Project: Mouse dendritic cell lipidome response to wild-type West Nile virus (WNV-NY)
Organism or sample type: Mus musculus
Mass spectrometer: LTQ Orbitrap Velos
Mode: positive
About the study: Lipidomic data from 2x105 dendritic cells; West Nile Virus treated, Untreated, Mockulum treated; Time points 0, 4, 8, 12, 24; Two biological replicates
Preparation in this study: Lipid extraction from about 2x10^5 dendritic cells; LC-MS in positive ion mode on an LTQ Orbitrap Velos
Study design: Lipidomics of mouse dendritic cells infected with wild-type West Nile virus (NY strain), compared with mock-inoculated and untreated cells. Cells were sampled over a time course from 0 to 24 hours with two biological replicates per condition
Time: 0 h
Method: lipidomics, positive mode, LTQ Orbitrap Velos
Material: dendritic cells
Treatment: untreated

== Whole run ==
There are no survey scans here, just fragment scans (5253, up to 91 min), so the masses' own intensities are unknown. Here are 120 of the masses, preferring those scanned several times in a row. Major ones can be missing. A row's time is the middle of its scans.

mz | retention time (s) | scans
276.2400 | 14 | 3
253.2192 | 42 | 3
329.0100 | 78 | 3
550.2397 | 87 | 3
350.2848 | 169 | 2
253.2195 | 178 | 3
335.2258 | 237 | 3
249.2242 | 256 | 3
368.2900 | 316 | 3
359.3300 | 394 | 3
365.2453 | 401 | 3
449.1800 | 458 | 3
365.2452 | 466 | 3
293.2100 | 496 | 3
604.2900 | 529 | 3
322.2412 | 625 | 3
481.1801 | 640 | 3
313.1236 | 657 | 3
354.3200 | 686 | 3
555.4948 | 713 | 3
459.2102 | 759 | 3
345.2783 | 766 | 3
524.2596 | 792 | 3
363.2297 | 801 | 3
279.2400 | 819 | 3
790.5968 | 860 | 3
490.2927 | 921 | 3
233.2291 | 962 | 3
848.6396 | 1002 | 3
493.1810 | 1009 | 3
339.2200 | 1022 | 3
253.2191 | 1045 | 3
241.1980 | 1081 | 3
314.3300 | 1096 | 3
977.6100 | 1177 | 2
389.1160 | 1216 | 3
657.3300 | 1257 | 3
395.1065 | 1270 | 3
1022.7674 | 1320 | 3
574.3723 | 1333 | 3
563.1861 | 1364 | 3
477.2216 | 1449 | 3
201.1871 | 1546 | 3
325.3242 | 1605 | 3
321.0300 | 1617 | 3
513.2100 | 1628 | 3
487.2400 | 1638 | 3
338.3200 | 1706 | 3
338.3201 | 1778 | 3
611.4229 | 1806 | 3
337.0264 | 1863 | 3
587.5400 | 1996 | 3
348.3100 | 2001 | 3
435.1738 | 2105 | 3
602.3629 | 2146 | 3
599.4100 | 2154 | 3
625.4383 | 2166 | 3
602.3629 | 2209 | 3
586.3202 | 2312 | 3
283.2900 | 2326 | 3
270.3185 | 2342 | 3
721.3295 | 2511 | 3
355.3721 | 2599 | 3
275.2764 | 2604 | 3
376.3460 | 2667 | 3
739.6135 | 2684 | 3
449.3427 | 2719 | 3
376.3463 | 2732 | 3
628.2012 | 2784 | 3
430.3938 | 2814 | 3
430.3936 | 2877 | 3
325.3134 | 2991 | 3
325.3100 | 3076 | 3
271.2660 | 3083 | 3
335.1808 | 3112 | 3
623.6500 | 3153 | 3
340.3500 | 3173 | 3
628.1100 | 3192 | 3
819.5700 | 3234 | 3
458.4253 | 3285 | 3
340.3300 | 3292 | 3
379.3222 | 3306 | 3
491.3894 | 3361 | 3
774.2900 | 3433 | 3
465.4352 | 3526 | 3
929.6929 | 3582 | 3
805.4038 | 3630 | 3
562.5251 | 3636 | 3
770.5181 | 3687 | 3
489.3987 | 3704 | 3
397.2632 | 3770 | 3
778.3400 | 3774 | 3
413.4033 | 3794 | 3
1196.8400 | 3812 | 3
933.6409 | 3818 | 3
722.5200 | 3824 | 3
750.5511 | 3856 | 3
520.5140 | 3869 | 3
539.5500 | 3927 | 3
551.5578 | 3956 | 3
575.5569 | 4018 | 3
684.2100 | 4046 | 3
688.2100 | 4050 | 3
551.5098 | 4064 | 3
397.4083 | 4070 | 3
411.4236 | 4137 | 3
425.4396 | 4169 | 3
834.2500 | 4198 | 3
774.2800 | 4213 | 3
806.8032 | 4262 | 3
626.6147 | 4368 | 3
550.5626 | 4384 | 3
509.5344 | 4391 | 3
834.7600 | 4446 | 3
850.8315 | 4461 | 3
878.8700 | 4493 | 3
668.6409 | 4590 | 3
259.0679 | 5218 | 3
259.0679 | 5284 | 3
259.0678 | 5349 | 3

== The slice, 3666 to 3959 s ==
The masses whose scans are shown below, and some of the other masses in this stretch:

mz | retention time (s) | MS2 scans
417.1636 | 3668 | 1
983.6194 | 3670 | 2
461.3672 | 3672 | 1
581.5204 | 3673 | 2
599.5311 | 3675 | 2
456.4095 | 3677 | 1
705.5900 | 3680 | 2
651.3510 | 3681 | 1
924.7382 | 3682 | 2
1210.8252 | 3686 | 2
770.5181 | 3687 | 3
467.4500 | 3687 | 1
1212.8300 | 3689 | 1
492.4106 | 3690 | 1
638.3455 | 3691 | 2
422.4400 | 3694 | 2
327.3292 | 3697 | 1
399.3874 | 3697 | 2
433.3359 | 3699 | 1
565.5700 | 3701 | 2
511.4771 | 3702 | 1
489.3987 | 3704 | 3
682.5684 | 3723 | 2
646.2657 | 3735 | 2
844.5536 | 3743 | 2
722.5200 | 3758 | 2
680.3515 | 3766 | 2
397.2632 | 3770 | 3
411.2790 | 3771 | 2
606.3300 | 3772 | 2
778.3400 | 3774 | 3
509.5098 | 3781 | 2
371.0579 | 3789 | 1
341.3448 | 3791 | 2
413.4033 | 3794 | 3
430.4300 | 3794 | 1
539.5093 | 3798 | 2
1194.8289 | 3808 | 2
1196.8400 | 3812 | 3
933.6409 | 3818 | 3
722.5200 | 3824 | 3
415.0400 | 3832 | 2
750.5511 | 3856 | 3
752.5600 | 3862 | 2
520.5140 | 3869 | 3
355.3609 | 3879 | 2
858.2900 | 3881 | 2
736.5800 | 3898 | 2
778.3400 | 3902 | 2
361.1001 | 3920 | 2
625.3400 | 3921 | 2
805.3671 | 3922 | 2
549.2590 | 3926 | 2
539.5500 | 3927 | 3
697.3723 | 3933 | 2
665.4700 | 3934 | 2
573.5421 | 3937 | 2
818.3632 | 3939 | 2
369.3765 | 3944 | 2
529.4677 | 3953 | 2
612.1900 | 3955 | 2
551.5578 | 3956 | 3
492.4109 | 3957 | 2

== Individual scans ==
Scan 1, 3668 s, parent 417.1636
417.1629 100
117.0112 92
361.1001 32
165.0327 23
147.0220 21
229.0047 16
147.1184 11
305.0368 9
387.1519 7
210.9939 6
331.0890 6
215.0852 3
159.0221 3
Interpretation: [M+H]+ of C19H30O6P2; a weak lead is CC(C)(C)c1ccc(OP2OCC3(COP(O)OC3)CO2)c(C(C)(C)C)c1 or something close to it. (p = 0.52).
Structure candidates for C19H30O6P2 [M+H]+, most likely first:
CC(C)(C)c1ccc(OP2OCC3(COP(O)OC3)CO2)c(C(C)(C)C)c1 0.35
CC(C)(C)c1cccc(C(C)(C)C)c1OP1OCC2(COP(O)OC2)CO1 (in silico) 0.03
none of these 0.62

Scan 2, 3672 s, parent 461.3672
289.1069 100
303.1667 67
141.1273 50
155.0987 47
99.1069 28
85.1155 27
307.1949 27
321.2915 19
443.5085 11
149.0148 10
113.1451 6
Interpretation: Tentative composition C29H49O4+. A better scan would help confirm this. Some main peaks are unassigned, so the spectrum may be mixed.

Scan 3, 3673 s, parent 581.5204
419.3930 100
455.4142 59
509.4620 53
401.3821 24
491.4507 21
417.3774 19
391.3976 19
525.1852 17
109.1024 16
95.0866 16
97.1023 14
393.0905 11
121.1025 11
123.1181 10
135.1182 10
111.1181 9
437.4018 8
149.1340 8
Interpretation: Tentative composition C36H69O5+. (p = 0.65)

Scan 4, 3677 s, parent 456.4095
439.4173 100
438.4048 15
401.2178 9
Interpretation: Tentative composition C27H54NO4+. Some main peaks are unassigned, so the spectrum may be mixed.

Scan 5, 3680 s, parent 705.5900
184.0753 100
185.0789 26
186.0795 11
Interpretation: Formula candidates: C39H82N2O6P+ 0.10.

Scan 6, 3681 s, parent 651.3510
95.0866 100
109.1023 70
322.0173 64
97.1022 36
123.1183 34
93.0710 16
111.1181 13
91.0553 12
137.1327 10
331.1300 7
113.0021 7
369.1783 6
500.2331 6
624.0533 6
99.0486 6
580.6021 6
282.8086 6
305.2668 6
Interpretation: Low-mass fragments fit 123.1183 C9H15+, 109.1023 C8H13+, 97.1022 C7H13+, 95.0866 C7H11+, 93.0710 C7H9+.

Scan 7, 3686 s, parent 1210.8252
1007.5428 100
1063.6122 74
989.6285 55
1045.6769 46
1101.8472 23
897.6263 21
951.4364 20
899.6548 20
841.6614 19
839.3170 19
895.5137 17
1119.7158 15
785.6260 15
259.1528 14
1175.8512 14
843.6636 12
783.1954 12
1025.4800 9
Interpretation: Tentative composition C61H109N11NaO12+. A better scan would help confirm this.

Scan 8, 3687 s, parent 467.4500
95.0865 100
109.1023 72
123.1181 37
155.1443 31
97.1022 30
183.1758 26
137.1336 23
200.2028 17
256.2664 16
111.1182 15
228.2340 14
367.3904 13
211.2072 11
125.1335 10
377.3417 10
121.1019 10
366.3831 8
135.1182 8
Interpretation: Tentative composition C30H59O3+. A better scan would help confirm this. (p = 0.85)

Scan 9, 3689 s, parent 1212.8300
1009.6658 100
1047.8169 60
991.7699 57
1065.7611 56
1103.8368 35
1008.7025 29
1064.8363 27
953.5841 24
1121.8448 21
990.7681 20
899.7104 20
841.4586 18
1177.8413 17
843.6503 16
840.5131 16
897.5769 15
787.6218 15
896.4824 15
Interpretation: Tentative composition C61H109N11NaO12+. The selected precursor is its M+2 isotope peak. (p = 0.53)

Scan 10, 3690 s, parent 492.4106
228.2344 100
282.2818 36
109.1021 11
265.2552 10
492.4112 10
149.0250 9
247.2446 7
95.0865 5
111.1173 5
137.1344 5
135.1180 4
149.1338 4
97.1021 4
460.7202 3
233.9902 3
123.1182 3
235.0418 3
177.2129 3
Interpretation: Formula candidates: C30H54NO4+ 0.37. Low-mass fragments fit 95.0865 C7H11+.

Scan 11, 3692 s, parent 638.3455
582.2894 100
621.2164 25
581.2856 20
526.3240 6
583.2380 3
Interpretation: Formula candidates: C29H52NO14+ 0.11.

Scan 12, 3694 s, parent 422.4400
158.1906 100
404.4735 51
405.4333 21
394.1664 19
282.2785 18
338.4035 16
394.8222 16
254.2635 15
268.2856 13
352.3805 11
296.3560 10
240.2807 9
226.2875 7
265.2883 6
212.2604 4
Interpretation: Tentative composition C28H56NO+.

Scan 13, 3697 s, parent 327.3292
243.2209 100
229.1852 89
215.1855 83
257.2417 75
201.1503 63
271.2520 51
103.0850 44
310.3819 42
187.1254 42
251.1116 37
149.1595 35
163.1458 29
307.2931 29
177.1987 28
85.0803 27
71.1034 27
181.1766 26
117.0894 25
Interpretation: Composition C21H43O2+; not identified further. A better scan would help confirm this. Some main peaks are unassigned, so the spectrum may be mixed.

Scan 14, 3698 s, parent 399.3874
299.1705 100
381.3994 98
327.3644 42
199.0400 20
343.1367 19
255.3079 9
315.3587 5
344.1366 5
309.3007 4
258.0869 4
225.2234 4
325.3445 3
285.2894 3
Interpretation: Tentative composition C25H51O3+. Another ion of the same compound would help confirm this. Some main peaks are unassigned, so the spectrum may be mixed.

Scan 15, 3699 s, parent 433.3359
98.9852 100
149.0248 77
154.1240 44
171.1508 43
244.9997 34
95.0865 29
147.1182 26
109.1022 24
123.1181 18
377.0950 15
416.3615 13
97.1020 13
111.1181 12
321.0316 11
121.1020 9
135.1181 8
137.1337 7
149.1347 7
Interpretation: Low-mass fragments fit 147.1182 C11H15+, 123.1181 C9H15+, 109.1022 C8H13+, 97.1020 C7H13+, 95.0865 C7H11+.

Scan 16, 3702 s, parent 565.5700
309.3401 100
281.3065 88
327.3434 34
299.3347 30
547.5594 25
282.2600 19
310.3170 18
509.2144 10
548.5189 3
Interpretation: [M+H]+ of C36H72N2O2; a weak lead is N-[2-(hexadecanoylamino)ethyl]octadecanamide, CCCCCCCCCCCCCCCCCC(=O)NCCNC(=O)CCCCCCCCCCCCCCC or something close to it. A better scan would help confirm this. (p = 0.69)

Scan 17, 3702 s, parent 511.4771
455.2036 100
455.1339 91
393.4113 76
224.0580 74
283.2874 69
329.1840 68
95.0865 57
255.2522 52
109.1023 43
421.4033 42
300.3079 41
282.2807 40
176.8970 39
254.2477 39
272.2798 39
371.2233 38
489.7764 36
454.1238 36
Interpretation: Tentative composition C32H63O4+. A better scan would help confirm this.

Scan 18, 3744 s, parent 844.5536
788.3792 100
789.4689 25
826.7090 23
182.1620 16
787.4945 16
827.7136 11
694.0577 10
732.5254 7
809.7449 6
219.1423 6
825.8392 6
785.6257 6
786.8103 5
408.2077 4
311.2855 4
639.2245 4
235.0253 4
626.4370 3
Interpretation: Tentative composition C48H79NO9P+. Another ion of the same compound would help confirm this.

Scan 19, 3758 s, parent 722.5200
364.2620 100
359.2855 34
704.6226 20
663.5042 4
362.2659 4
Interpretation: Tentative composition C41H73NO7P+. (p = 0.58)

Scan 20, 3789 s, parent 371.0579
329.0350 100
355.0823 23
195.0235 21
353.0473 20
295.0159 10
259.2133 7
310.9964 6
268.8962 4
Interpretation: Formula candidates: C14H15N2O8S+ 0.44; C14H12FN2O9+ 0.43; C12H16N2NaO8S+ 0.12. Losses from the precursor: H2O to 353.0473, C6H8O6 to 195.0235.

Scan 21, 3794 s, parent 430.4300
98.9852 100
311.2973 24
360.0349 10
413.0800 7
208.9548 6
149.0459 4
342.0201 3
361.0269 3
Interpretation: Tentative composition C26H56NO3+. Another ion of the same compound would help confirm this. Some main peaks are unassigned, so the spectrum may be mixed.

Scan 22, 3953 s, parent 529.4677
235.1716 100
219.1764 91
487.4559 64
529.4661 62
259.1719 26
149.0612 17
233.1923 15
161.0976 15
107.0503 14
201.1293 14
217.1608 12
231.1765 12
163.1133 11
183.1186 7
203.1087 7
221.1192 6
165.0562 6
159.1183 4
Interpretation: Tentative composition C35H61O3+. (p = 0.66).
Structure candidates for C35H60O3 [M+H]+, most likely first:
CCCCCCCCCCCCCCCCCCOC(=O)C=Cc1cc(C(C)(C)C)c(O)c(C(C)(C)C)c1 0.12
none of these 0.88

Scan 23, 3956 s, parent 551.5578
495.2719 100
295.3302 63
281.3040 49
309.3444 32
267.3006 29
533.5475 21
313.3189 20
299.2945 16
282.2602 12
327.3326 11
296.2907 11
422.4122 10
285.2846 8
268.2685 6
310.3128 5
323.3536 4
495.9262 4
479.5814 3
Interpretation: Composition C35H71N2O2+; not identified further. A better scan would help confirm this. Some main peaks are unassigned, so the spectrum may be mixed.

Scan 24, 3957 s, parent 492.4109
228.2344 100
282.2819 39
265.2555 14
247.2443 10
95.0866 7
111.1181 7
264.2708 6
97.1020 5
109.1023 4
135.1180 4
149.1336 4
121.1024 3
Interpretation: Formula candidates: C30H54NO4+ 0.39. Low-mass fragments fit 111.1181 C8H15+, 97.1020 C7H13+, 95.0866 C7H11+.

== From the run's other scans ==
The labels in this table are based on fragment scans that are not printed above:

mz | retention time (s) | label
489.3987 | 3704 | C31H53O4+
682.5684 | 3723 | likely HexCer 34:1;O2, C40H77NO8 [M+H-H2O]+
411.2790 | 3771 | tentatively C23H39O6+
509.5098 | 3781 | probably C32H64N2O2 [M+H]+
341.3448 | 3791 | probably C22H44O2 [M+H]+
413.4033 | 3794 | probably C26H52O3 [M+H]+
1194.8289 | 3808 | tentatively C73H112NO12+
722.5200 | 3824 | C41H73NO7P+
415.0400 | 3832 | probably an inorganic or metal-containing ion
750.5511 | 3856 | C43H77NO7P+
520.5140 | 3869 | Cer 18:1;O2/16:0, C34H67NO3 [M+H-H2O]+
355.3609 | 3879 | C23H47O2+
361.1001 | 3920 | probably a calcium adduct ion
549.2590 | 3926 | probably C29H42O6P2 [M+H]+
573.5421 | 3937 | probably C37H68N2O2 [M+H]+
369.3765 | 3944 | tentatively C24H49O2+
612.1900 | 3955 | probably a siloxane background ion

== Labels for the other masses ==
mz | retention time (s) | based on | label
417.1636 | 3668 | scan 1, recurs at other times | tentatively CC(C)(C)c1ccc(OP2OCC3(COP(O)OC3)CO2)c(C(C)(C)C)c1 or an isomer, C19H30O6P2 [M+H]+, usually a lab contaminant (perhaps background, or a peak's tail)
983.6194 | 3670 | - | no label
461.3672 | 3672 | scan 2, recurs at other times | tentatively C29H49O4+ (the spectrum may be mixed) (perhaps background, or a peak's tail)
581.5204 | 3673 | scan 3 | tentatively C36H69O5+
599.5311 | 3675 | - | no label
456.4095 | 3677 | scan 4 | tentatively C27H54NO4+ (the spectrum may be mixed)
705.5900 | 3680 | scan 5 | no label
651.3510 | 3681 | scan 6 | no label
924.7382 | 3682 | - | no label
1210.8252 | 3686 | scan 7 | tentatively C61H109N11NaO12+
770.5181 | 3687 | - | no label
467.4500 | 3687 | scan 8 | tentatively C30H59O3+
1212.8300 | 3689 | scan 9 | perhaps an isotope peak of C61H109N11NaO12+
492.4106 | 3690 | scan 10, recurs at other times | no label (perhaps background, or a peak's tail)
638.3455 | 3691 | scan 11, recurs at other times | no label (perhaps background, or a peak's tail)
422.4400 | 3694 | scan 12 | tentatively C28H56NO+
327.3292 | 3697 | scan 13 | probably C21H43O2+ (the spectrum may be mixed)
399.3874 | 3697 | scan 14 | tentatively C25H51O3+ (the spectrum may be mixed)
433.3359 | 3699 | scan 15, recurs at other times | no label (perhaps background, or a peak's tail)
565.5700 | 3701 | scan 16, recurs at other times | tentatively N-[2-(hexadecanoylamino)ethyl]octadecanamide or an isomer, C36H72N2O2 [M+H]+, usually a lab contaminant (perhaps background, or a peak's tail)
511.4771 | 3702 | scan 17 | tentatively C32H63O4+
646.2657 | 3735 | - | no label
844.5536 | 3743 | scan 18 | tentatively C48H79NO9P+
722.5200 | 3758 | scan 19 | tentatively C41H73NO7P+
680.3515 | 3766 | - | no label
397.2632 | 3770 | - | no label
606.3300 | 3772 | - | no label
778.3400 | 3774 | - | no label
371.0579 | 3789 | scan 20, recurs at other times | no label (perhaps background, or a peak's tail)
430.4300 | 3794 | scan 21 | tentatively C26H56NO3+ (the spectrum may be mixed)
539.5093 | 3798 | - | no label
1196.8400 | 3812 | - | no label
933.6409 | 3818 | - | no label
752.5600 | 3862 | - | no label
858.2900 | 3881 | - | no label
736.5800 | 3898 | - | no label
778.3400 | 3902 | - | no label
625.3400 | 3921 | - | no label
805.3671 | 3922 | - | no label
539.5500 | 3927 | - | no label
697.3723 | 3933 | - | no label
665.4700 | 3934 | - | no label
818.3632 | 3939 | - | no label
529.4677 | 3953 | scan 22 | tentatively C35H61O3+
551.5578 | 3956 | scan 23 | probably C35H71N2O2+ (the spectrum may be mixed)
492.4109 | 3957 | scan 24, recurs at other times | no label (perhaps background, or a peak's tail)